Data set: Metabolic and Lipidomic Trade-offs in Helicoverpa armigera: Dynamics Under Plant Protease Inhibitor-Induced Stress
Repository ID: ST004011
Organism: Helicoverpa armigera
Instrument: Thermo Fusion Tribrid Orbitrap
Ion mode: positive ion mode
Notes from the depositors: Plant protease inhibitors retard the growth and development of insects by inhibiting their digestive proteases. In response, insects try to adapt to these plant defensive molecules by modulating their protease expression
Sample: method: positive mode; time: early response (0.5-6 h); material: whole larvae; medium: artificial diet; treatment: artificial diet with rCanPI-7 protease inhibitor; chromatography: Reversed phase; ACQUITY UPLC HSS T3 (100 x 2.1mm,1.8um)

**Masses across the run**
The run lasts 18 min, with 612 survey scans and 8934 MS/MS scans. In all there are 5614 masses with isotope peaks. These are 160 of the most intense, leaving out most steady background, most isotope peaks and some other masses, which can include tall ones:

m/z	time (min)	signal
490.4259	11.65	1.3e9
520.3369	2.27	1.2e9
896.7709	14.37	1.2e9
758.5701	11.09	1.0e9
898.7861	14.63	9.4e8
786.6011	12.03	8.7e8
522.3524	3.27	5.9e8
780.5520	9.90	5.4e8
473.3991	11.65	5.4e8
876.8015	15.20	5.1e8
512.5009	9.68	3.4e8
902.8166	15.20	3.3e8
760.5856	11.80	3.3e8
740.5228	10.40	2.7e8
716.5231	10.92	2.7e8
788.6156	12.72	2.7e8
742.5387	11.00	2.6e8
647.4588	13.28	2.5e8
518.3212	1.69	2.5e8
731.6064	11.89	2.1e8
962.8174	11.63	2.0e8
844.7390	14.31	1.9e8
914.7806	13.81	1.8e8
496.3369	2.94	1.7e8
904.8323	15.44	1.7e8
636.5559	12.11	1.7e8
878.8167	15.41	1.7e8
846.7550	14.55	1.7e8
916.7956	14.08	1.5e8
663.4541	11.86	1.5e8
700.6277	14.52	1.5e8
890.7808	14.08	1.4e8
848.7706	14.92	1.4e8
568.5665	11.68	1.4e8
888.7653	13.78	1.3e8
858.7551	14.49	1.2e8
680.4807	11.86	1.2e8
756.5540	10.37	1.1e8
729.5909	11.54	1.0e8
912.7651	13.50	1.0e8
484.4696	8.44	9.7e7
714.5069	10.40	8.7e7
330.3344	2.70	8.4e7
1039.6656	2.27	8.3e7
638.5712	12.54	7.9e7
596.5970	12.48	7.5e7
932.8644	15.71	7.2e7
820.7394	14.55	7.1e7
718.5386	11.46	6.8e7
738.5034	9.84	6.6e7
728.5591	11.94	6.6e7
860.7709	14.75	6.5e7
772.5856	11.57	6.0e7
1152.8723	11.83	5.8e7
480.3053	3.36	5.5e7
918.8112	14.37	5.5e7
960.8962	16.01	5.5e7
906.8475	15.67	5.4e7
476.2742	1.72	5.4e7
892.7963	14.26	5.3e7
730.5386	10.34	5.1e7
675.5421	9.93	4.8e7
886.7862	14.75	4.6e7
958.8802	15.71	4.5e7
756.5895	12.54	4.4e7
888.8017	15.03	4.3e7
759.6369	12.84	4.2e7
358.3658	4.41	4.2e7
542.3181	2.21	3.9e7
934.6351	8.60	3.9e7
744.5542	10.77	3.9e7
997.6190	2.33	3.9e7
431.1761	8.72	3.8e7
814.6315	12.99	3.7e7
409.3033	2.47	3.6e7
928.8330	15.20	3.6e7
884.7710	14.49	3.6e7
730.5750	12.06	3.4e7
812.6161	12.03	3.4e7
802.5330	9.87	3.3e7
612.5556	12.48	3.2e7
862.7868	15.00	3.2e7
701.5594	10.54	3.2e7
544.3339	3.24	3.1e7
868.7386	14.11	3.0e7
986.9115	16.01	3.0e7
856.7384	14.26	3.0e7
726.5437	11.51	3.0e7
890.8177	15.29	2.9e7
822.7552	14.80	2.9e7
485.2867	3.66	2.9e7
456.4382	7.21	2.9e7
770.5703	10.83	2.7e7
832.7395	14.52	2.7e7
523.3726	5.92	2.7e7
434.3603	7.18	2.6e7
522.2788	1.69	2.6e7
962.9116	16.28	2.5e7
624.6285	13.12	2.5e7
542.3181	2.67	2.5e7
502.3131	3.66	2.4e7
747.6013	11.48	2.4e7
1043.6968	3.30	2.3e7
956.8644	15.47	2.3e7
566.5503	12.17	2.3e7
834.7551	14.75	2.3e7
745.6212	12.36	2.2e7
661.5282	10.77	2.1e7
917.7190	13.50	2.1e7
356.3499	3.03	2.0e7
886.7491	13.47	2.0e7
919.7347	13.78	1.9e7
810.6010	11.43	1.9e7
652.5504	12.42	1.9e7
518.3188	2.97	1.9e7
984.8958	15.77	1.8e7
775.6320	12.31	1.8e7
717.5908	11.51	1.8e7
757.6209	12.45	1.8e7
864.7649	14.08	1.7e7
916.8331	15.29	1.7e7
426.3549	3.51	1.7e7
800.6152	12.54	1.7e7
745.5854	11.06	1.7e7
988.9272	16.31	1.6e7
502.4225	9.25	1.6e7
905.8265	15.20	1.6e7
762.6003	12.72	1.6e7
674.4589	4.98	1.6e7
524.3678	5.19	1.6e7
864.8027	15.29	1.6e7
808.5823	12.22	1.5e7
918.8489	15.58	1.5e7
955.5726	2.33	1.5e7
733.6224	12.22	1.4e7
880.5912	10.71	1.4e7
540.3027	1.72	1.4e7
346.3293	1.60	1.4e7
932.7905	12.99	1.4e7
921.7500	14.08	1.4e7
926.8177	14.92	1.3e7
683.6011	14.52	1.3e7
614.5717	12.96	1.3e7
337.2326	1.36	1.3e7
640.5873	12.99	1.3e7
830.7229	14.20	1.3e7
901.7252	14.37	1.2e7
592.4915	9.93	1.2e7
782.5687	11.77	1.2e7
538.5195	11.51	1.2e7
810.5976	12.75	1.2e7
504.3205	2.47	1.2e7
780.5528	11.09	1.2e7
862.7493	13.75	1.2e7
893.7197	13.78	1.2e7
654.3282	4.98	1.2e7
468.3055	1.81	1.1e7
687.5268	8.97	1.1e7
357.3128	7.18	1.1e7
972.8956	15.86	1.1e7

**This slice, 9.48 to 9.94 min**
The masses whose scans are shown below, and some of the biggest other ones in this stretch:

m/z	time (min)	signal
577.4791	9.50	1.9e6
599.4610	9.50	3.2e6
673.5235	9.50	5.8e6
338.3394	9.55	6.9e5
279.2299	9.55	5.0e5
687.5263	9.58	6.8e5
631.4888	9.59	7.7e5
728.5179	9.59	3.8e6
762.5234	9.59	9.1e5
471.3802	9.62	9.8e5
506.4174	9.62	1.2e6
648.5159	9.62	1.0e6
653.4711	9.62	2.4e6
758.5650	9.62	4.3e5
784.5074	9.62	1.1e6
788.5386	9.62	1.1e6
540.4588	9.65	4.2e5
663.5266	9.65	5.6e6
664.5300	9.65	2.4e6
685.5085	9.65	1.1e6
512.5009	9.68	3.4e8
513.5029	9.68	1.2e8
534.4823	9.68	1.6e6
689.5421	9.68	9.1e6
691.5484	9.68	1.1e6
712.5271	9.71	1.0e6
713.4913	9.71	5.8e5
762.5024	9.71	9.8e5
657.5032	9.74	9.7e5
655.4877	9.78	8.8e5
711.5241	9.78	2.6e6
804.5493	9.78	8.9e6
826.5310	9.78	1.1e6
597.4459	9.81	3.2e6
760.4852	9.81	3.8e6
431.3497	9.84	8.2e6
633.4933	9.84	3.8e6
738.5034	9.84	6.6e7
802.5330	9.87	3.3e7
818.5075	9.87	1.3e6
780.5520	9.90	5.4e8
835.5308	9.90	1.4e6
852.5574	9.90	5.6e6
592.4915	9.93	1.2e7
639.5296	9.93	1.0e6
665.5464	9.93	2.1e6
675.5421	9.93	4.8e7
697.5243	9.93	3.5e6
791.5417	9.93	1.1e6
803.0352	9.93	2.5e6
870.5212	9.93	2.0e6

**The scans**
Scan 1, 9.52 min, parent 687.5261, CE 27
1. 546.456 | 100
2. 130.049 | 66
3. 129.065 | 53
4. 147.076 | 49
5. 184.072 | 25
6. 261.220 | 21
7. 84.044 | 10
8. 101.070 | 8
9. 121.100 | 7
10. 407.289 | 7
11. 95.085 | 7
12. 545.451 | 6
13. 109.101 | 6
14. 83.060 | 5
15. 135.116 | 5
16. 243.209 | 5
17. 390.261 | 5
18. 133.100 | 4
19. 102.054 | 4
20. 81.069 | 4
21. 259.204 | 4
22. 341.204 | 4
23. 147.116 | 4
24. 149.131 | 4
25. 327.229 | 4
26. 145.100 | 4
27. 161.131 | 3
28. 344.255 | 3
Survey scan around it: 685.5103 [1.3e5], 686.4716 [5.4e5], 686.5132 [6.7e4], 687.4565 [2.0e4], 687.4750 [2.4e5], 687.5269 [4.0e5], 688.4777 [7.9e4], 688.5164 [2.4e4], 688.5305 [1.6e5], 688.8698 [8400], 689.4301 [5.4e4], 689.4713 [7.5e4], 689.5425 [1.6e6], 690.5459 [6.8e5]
Tentatively CCCCCC=CCC=CCCCCCCCC(=O)OC(C)CCCC=CCC=CCCCCCCCC(=O)NC(CCC(N)=O)C(=O)O or a related isomer (C41H70N2O6, [M+H]+). Class: Carboxylic acids and derivatives.
Candidates for C41H70N2O6 [M+H]+, with the chance of each:
CCCCCC=CCC=CCCCCCCCC(=O)OC(C)CCCC=CCC=CCCCCCCCC(=O)NC(CCC(N)=O)C(=O)O 0.28
CCCCCC=CCC=CCCCCCCCC(=O)OC(C=CCC=CCCCCC)CCCCCCC(=O)NC(CCC(N)=O)C(=O)O (in silico) 0.04
none of these 0.68
Peaks:
407.289: C23H39N2O4+
390.261: C23H36NO4+
341.204: C17H29N2O5+
261.220: C18H29O+
259.204: C18H27O+
243.209: C18H27+
147.116: C11H15+
147.076: C5H11N2O3+
135.116: C10H15+
133.100: C10H13+
130.049: C5H8NO3+
129.065: C5H9N2O2+
121.100: C9H13+
109.101: C8H13+
102.054: C4H8NO2+
101.070: C4H9N2O+
95.085: C7H11+
84.044: C4H6NO+
83.060: C4H7N2+
81.069: C6H9+

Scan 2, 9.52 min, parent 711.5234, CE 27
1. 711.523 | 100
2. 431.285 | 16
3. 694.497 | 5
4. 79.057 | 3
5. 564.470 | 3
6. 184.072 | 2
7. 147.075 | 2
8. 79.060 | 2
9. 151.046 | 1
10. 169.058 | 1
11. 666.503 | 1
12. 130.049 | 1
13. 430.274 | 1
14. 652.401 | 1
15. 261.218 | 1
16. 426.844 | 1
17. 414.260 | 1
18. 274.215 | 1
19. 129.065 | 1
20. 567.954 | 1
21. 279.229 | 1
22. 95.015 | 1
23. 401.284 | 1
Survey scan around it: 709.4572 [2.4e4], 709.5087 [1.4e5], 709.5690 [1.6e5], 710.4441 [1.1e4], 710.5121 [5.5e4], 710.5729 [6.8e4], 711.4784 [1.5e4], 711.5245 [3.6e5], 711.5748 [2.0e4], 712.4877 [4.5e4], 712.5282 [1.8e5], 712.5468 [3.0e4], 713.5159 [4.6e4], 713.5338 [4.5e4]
Fragments with one fitting formula: 130.049 C5H8NO3+.

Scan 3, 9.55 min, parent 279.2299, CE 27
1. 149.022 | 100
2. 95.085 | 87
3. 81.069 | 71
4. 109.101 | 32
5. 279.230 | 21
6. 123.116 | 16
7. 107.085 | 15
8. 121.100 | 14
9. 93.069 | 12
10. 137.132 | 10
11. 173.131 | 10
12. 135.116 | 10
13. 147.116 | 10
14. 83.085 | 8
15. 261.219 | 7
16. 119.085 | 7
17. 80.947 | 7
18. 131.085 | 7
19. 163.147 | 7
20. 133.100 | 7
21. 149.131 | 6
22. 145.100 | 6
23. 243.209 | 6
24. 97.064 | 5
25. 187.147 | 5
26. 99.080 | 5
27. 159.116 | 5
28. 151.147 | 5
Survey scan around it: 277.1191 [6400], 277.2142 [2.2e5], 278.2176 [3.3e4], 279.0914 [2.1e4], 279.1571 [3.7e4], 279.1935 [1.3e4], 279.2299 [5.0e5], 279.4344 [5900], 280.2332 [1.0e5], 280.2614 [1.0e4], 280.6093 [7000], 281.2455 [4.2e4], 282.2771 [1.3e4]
Ion formula C18H31O2+; adduct and structure open. Class: Fatty Acyls.
Peaks:
279.230: C18H31O2+ precursor
261.219: C18H29O+
243.209: C18H27+
163.147: C12H19+
151.147: C11H19+
149.131: C11H17+
147.116: C11H15+
145.100: C11H13+
137.132: C10H17+
135.116: C10H15+
133.100: C10H13+
131.085: C10H11+
123.116: C9H15+
121.100: C9H13+
119.085: C9H11+
109.101: C8H13+
107.085: C8H11+
99.080: C6H11O+
97.064: C6H9O+
95.085: C7H11+
93.069: C7H9+
83.085: C6H11+
81.069: C6H9+

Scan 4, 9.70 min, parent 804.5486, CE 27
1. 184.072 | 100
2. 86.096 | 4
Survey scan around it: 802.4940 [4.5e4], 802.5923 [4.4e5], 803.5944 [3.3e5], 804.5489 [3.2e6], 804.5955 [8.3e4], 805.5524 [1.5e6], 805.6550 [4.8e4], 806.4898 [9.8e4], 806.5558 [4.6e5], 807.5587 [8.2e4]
Lipid PC 38:7 (C46H78NO8P, [M+H]+); chains and positions are not fixed. This scan alone may not settle the call.
Peaks:
184.072: C5H15NO4P+

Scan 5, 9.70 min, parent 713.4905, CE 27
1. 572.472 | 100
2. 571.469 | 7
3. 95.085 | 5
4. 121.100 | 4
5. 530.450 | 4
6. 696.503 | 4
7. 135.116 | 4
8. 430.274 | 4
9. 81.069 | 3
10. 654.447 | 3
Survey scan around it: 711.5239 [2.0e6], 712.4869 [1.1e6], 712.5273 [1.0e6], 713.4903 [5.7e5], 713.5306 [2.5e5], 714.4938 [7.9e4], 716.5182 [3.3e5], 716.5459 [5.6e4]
Ion formula C39H71NO8P+; adduct and structure open. Class: Glycerophospholipids. What was isolated is the M+1 isotope of that ion.

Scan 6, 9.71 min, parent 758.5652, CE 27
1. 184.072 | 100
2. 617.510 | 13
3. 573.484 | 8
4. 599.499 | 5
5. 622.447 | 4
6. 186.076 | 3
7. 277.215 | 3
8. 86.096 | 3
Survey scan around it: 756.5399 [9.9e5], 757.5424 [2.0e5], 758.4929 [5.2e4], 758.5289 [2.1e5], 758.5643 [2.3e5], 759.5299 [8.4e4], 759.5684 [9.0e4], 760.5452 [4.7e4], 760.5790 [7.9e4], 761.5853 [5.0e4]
Probably PC 34:2, C42H80NO8P, as [M+H]+. The spectrum may be mixed.
Peaks:
617.510: C39H69O5+
599.499: C39H67O4+
573.484: C37H65O4+
184.072: C5H15NO4P+

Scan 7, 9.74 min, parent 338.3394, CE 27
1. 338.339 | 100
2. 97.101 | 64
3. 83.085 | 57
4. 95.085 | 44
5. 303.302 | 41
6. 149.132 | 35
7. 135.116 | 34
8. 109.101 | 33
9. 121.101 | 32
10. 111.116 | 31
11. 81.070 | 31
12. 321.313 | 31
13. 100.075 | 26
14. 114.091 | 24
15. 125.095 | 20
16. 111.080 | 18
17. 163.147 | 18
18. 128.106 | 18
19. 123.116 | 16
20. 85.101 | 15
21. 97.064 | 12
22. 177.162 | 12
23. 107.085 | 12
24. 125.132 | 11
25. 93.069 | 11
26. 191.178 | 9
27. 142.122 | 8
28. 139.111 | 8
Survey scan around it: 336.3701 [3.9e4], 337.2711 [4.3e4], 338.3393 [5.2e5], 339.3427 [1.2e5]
C22H44NO+; most likely C22H43NO as [M+H]+. No structure assigned. Class: Fatty Acyls.
Peaks:
338.339: C22H44NO+ precursor
321.313: C22H41O+
303.302: C22H39+
177.162: C13H21+
163.147: C12H19+
149.132: C11H17+
142.122: C8H16NO+
139.111: C9H15O+
135.116: C10H15+
128.106: C7H14NO+
125.132: C9H17+
125.095: C8H13O+
123.116: C9H15+
121.101: C9H13+
114.091: C6H12NO+
111.116: C8H15+
111.080: C7H11O+
109.101: C8H13+
107.085: C8H11+
100.075: C5H10NO+
97.101: C7H13+
97.064: C6H9O+
95.085: C7H11+
93.069: C7H9+
85.101: C6H13+
83.085: C6H11+
81.070: C6H9+

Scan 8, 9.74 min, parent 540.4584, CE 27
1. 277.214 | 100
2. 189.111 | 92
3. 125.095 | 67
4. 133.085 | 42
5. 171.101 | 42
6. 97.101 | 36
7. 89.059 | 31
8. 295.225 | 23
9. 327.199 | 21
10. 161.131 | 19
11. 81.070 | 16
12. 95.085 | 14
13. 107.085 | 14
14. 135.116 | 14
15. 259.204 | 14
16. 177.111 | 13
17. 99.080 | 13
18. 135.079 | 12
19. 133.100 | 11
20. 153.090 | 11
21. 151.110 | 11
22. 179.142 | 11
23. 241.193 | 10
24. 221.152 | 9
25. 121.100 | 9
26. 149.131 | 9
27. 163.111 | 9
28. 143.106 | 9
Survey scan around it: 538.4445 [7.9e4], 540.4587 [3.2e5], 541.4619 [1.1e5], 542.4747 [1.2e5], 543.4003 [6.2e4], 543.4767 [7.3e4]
Fragments with one fitting formula: 161.131 C12H17+, 149.131 C11H17+, 135.116 C10H15+, 133.100 C10H13+, 121.100 C9H13+, 107.085 C8H11+, 97.101 C7H13+, 95.085 C7H11+, 89.059 C4H9O2+, 81.070 C6H9+.

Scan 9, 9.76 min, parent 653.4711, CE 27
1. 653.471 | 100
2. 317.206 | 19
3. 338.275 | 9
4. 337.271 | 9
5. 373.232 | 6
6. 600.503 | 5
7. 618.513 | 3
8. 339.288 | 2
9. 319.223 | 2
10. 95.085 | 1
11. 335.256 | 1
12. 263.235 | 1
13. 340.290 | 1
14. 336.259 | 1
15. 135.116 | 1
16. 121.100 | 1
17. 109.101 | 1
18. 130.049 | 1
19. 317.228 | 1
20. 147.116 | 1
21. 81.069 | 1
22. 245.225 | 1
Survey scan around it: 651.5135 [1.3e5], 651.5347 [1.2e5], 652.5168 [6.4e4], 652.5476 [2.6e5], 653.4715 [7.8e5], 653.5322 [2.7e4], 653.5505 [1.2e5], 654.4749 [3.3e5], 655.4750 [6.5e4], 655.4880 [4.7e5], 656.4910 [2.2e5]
Best ion formula, uncertain: C39H66NaO6+.
Peaks:
653.471: C39H66NaO6+ precursor
317.206: C18H30NaO3+
95.085: C7H11+

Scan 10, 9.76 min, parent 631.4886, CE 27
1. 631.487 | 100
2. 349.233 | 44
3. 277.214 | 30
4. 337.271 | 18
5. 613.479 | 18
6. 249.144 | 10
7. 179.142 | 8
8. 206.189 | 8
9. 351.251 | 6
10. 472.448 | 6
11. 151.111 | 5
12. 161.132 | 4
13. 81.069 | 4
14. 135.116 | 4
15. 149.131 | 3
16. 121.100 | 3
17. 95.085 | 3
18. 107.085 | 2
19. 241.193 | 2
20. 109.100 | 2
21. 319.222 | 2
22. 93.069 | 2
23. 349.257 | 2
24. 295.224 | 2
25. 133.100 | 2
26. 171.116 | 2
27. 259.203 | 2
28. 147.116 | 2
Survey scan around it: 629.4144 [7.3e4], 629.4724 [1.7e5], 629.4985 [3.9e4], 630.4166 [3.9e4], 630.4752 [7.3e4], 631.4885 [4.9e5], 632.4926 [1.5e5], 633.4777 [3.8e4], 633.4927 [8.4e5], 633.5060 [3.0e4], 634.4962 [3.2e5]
Elutes with scan 9, and the two masses fit one molecule, C39H66O6, as [M+Na]+ there and [M+H]+ here. The ion is then C39H67O6+.
Peaks:
631.487: C39H67O6+ precursor
613.479: C39H65O5+
351.251: C21H35O4+
349.257: C18H37O6+
349.233: C21H33O4+
337.271: C21H37O3+
295.224: C18H31O3+
277.214: C18H29O2+
259.203: C18H27O+
241.193: C18H25+
179.142: C12H19O+
171.116: C13H15+
161.132: C12H17+
151.111: C10H15O+
149.131: C11H17+
147.116: C11H15+
135.116: C10H15+
133.100: C10H13+
121.100: C9H13+
109.100: C8H13+
107.085: C8H11+
95.085: C7H11+
93.069: C7H9+
81.069: C6H9+

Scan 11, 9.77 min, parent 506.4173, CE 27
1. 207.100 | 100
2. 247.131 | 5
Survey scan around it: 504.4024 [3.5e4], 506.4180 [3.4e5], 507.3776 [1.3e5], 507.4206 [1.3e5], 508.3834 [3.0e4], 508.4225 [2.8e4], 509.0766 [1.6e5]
C31H56NO4+; most likely C31H52O4 as [M+NH4]+. No structure assigned. Class: Prenol lipids. This scan alone may not settle the call.
Candidates for C31H52O4 [M+NH4]+, with the chance of each:
CC(=O)Oc1c(C)c(C)c2c(c1C)CCC(C)(CC(O)CC(C)CCCC(C)CCCC(C)C)O2 (in silico) 0.14
none of these 0.86
Peaks:
247.131: C15H19O3+
207.100: C12H15O3+

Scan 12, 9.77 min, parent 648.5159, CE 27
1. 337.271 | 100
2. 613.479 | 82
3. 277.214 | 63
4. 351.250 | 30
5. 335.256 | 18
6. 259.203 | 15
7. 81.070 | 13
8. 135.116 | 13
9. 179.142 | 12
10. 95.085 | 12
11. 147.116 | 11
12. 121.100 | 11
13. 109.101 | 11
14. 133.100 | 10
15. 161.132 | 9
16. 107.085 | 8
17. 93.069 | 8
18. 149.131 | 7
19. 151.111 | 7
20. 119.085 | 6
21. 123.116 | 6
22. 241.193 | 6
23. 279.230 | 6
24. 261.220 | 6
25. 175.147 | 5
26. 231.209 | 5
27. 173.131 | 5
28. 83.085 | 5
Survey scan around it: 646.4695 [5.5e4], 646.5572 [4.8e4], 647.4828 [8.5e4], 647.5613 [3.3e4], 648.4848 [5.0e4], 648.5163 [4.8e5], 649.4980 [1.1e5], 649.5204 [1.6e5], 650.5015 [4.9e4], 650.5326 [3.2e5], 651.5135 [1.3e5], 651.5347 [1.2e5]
Elutes with scan 9, and together they fit one molecule, C39H66O6, as [M+Na]+ there and [M+NH4]+ here. That would make the ion C39H70NO6+.
Peaks:
613.479: C39H65O5+
351.250: C21H35O4+
337.271: C21H37O3+
335.256: C21H35O3+
279.230: C18H31O2+
277.214: C18H29O2+
261.220: C18H29O+
259.203: C18H27O+
241.193: C18H25+
231.209: C17H27+
179.142: C12H19O+
175.147: C13H19+
173.131: C13H17+
161.132: C12H17+
151.111: C10H15O+
149.131: C11H17+
147.116: C11H15+
135.116: C10H15+
133.100: C10H13+
123.116: C9H15+
121.100: C9H13+
119.085: C9H11+
109.101: C8H13+
107.085: C8H11+
95.085: C7H11+
93.069: C7H9+
83.085: C6H11+
81.070: C6H9+

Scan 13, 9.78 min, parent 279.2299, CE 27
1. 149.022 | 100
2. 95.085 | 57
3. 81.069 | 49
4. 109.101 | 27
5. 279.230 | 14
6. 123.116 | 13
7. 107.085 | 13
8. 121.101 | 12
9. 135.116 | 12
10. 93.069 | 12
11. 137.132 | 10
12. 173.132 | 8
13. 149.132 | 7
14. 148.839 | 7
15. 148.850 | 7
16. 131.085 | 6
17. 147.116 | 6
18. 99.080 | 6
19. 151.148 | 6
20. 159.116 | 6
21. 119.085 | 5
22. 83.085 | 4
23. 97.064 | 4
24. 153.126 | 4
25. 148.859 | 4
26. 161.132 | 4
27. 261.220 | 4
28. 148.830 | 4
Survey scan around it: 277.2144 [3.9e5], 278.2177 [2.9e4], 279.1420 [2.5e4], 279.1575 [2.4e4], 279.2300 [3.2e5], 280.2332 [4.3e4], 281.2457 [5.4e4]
Ion formula C18H31O2+; adduct and structure open. Class: Fatty Acyls. Possibly formed in the source.
Peaks:
279.230: C18H31O2+ precursor
261.220: C18H29O+
161.132: C12H17+
153.126: C10H17O+
151.148: C11H19+
149.132: C11H17+
147.116: C11H15+
137.132: C10H17+
135.116: C10H15+
131.085: C10H11+
123.116: C9H15+
121.101: C9H13+
119.085: C9H11+
109.101: C8H13+
107.085: C8H11+
99.080: C6H11O+
97.064: C6H9O+
95.085: C7H11+
93.069: C7H9+
83.085: C6H11+
81.069: C6H9+

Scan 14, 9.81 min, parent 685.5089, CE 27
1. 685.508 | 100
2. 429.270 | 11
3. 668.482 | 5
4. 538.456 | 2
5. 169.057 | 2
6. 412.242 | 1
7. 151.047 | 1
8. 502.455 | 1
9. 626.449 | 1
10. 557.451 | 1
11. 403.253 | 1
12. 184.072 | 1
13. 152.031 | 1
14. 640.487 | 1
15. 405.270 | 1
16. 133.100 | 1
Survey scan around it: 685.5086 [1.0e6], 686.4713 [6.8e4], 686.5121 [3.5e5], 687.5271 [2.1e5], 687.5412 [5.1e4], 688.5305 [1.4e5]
C39H70N2NaO6+; most likely C39H70N2O6 as [M+Na]+. No structure assigned. Class: Carboxylic acids and derivatives.
Candidates for C39H70N2O6 [M+Na]+, with the chance of each:
CCCCCC=CCC=CC(CCCCCCC(=O)NC(CCC(N)=O)C(=O)O)OC(=O)CCCCCCCCCCCCCCC (in silico) 0.11
none of these 0.89
Peaks:
685.508: C39H70N2NaO6+ precursor
668.482: C39H67NNaO6+
640.487: C38H67NNaO5+
429.270: C23H38N2NaO4+
412.242: C23H35NNaO4+
403.253: C21H36N2NaO4+
184.072: C10H11NNaO+
169.057: C5H10N2NaO3+
152.031: C5H7NNaO3+
151.047: C5H8N2NaO2+
133.100: C10H13+

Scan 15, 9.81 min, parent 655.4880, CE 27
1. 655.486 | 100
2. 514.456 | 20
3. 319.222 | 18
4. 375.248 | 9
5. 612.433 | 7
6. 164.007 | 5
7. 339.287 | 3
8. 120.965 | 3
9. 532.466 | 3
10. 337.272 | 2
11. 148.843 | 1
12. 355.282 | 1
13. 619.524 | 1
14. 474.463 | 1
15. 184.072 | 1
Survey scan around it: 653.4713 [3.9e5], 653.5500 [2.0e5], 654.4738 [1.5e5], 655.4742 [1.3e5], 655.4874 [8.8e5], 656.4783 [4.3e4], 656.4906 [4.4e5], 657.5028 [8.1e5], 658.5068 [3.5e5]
Best ion formula, uncertain: C39H68NaO6+.
Peaks:
655.486: C39H68NaO6+ precursor
319.222: C18H32NaO3+

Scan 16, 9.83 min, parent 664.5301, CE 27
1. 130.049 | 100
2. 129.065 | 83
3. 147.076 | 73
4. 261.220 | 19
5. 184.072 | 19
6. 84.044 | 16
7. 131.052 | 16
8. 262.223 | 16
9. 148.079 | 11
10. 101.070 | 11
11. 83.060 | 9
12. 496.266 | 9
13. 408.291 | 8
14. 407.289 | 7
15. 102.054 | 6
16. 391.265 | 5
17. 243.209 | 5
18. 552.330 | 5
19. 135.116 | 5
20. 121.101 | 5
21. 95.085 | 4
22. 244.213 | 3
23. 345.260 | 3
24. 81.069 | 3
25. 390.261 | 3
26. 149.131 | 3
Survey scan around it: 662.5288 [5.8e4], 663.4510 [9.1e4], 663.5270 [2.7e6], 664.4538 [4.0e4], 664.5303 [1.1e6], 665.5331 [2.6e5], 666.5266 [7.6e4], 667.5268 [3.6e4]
C39H71N2O6+; most likely C39H70N2O6 as [M+H]+. No structure assigned. Class: Carboxylic acids and derivatives. What was isolated is the M+1 isotope of that ion.

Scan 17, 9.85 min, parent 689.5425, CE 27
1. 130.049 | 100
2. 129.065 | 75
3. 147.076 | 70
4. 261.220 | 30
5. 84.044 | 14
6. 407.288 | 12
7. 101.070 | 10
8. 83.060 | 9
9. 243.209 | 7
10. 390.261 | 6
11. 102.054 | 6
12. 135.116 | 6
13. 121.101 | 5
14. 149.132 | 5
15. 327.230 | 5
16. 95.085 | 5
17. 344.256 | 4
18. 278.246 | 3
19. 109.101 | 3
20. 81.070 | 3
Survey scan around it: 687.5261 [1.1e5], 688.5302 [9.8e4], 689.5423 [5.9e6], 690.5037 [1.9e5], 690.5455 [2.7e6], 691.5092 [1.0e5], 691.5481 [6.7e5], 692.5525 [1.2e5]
C41H73N2O6+; most likely C41H72N2O6 as [M+H]+. No structure assigned. Class: Carboxylic acids and derivatives.
Candidates for C41H72N2O6 [M+H]+, with the chance of each:
CCCCCCCCC=CCCCCCCCC(=O)OC(C)CCCC=CCC=CCCCCCCCC(=O)NC(CCC(N)=O)C(=O)O (in silico) 0.07
CCCCCC=CCC=CC(CCCCCCC(=O)NC(CCC(N)=O)C(=O)O)OC(=O)CCCCCCCC=CCCCCCCCC (in silico) 0.05
none of these 0.88
Peaks:
407.288: C23H39N2O4+
390.261: C23H36NO4+
344.256: C22H34NO2+
327.230: C22H31O2+
261.220: C18H29O+
243.209: C18H27+
149.132: C11H17+
147.076: C5H11N2O3+
135.116: C10H15+
130.049: C5H8NO3+
129.065: C5H9N2O2+
121.101: C9H13+
102.054: C4H8NO2+
101.070: C4H9N2O+
95.085: C7H11+
84.044: C4H6NO+
83.060: C4H7N2+

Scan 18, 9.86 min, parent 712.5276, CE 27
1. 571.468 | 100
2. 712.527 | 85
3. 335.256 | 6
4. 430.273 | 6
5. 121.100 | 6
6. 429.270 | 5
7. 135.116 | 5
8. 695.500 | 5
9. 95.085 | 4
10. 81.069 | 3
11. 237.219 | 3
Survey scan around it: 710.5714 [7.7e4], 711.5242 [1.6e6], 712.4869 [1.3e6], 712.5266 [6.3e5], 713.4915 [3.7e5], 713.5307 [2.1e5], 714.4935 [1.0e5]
Best ion formula, uncertain: C41H72N2NaO6+. What was isolated is the M+1 isotope of that ion. The spectrum may be mixed.

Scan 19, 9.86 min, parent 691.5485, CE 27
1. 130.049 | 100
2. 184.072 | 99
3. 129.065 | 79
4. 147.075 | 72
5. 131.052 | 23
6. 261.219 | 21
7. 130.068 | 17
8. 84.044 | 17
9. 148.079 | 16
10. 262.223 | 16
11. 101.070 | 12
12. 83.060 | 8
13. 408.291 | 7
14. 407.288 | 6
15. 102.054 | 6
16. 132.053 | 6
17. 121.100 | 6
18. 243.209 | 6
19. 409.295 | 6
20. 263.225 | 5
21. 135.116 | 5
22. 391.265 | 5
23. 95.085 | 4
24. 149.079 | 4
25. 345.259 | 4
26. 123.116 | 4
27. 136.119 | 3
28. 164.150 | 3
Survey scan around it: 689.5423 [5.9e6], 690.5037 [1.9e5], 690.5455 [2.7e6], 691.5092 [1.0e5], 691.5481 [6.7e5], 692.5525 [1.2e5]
Fragments with one fitting formula: 130.049 C5H8NO3+, 121.100 C9H13+, 102.054 C4H8NO2+, 101.070 C4H9N2O+, 84.044 C4H6NO+, 83.060 C4H7N2+.

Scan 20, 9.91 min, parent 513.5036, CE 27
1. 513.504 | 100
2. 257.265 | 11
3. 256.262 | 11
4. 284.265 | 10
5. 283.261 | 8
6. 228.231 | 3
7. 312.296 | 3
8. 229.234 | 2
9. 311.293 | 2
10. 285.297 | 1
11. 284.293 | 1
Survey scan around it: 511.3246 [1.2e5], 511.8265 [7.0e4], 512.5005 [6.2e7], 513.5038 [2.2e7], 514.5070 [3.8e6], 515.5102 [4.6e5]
Ion formula C32H66NO3+; adduct and structure open. What was isolated is the M+1 isotope of that ion.

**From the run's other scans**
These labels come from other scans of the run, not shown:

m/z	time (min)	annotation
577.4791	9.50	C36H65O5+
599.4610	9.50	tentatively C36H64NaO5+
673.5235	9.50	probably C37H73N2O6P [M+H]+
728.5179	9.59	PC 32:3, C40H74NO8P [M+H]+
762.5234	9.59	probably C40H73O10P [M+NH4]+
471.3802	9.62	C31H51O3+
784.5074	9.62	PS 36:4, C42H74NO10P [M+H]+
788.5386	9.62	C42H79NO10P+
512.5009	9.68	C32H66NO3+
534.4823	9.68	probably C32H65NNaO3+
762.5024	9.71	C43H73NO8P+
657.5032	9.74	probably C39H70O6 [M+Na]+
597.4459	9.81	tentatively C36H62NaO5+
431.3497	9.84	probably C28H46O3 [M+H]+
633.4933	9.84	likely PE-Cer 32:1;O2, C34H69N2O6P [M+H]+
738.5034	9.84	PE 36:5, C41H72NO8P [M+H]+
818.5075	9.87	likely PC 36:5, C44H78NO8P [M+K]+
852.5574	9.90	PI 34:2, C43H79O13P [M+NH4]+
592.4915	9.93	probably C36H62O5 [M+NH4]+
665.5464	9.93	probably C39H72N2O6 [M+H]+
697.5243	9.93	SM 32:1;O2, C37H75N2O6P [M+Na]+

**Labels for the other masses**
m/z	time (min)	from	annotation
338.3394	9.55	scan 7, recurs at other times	probably C22H43NO [M+H]+ (perhaps background, or a peak's tail)
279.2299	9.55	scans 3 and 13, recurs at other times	C18H31O2+ (perhaps background, or a peak's tail)
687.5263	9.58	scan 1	tentatively CCCCCC=CCC=CCCCCCCCC(=O)OC(C)CCCC=CCC=CCCCCCCCC(=O)NC(CCC(N)=O)C(=O)O or an isomer, C41H70N2O6 [M+H]+
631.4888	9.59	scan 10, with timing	probably [M+H]+ of the molecule that gives 653.4711 (tentatively C39H66O6)
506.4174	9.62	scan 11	probably C31H52O4 [M+NH4]+
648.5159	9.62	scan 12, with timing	probably [M+NH4]+ of the molecule that gives 653.4711 (tentatively C39H66O6)
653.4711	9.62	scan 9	tentatively C39H66NaO6+, which with 631.4888 and 648.5159 fits [M+Na]+ of C39H66O6
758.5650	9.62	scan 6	likely PC 34:2, C42H80NO8P [M+H]+ (the spectrum may be mixed)
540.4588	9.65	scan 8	unassigned
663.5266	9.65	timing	probably [M+H]+ of the molecule that gives 685.5085 (C39H70N2O6)
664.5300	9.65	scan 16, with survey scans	probably an isotope peak of 663.5266
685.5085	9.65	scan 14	probably C39H70N2O6 [M+Na]+
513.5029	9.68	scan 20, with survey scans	probably an isotope peak of 512.5009
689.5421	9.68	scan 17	probably C41H72N2O6 [M+H]+
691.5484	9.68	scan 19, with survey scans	probably an isotope peak of 689.5421
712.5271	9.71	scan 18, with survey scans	probably an isotope peak of 711.5241
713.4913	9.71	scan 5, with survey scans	probably an isotope peak of 712.4872
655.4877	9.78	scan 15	tentatively C39H68NaO6+
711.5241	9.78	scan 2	unassigned
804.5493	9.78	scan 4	likely PC 38:7, C46H78NO8P [M+H]+
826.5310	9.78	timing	probably [M+Na]+ of the molecule that gives 804.5493 (likely PC 38:7)
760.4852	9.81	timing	probably [M+Na]+ of the molecule that gives 738.5034 (PE 36:5)
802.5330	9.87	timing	probably [M+Na]+ of the molecule that gives 818.5075 (likely PC 36:5)
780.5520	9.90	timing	probably [M+H]+ of the molecule that gives 818.5075 (likely PC 36:5)
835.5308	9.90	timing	probably [M+H]+ of the molecule that gives 852.5574 (PI 34:2)
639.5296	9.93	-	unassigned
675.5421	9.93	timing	probably [M+H]+ of the molecule that gives 697.5243 (SM 32:1;O2)
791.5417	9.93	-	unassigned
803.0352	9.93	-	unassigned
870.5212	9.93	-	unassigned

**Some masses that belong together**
- At 9.62 min, 3 masses probably come from one molecule, C39H66O6: 653.4711 [M+Na]+, 631.4888 [M+H]+ and 648.5159 [M+NH4]+.
- At 9.65 min, 2 masses probably come from one molecule, C39H70N2O6: 685.5085 [M+Na]+ and 663.5266 [M+H]+.
- At 9.78 min, 2 masses probably come from one molecule, likely PC 38:7 (C46H78NO8P): 804.5493 [M+H]+ and 826.5310 [M+Na]+.
- At 9.84 min, 2 masses probably come from one molecule, PE 36:5 (C41H72NO8P): 738.5034 [M+H]+ and 760.4852 [M+Na]+.
- At 9.87 min, 3 masses probably come from one molecule, likely PC 36:5 (C44H78NO8P): 818.5075 [M+K]+, 780.5520 [M+H]+ and 802.5330 [M+Na]+.
- At 9.90 min, 2 masses probably come from one molecule, PI 34:2 (C43H79O13P): 852.5574 [M+NH4]+ and 835.5308 [M+H]+.
- At 9.93 min, 2 masses probably come from one molecule, SM 32:1;O2 (C37H75N2O6P): 697.5243 [M+Na]+ and 675.5421 [M+H]+.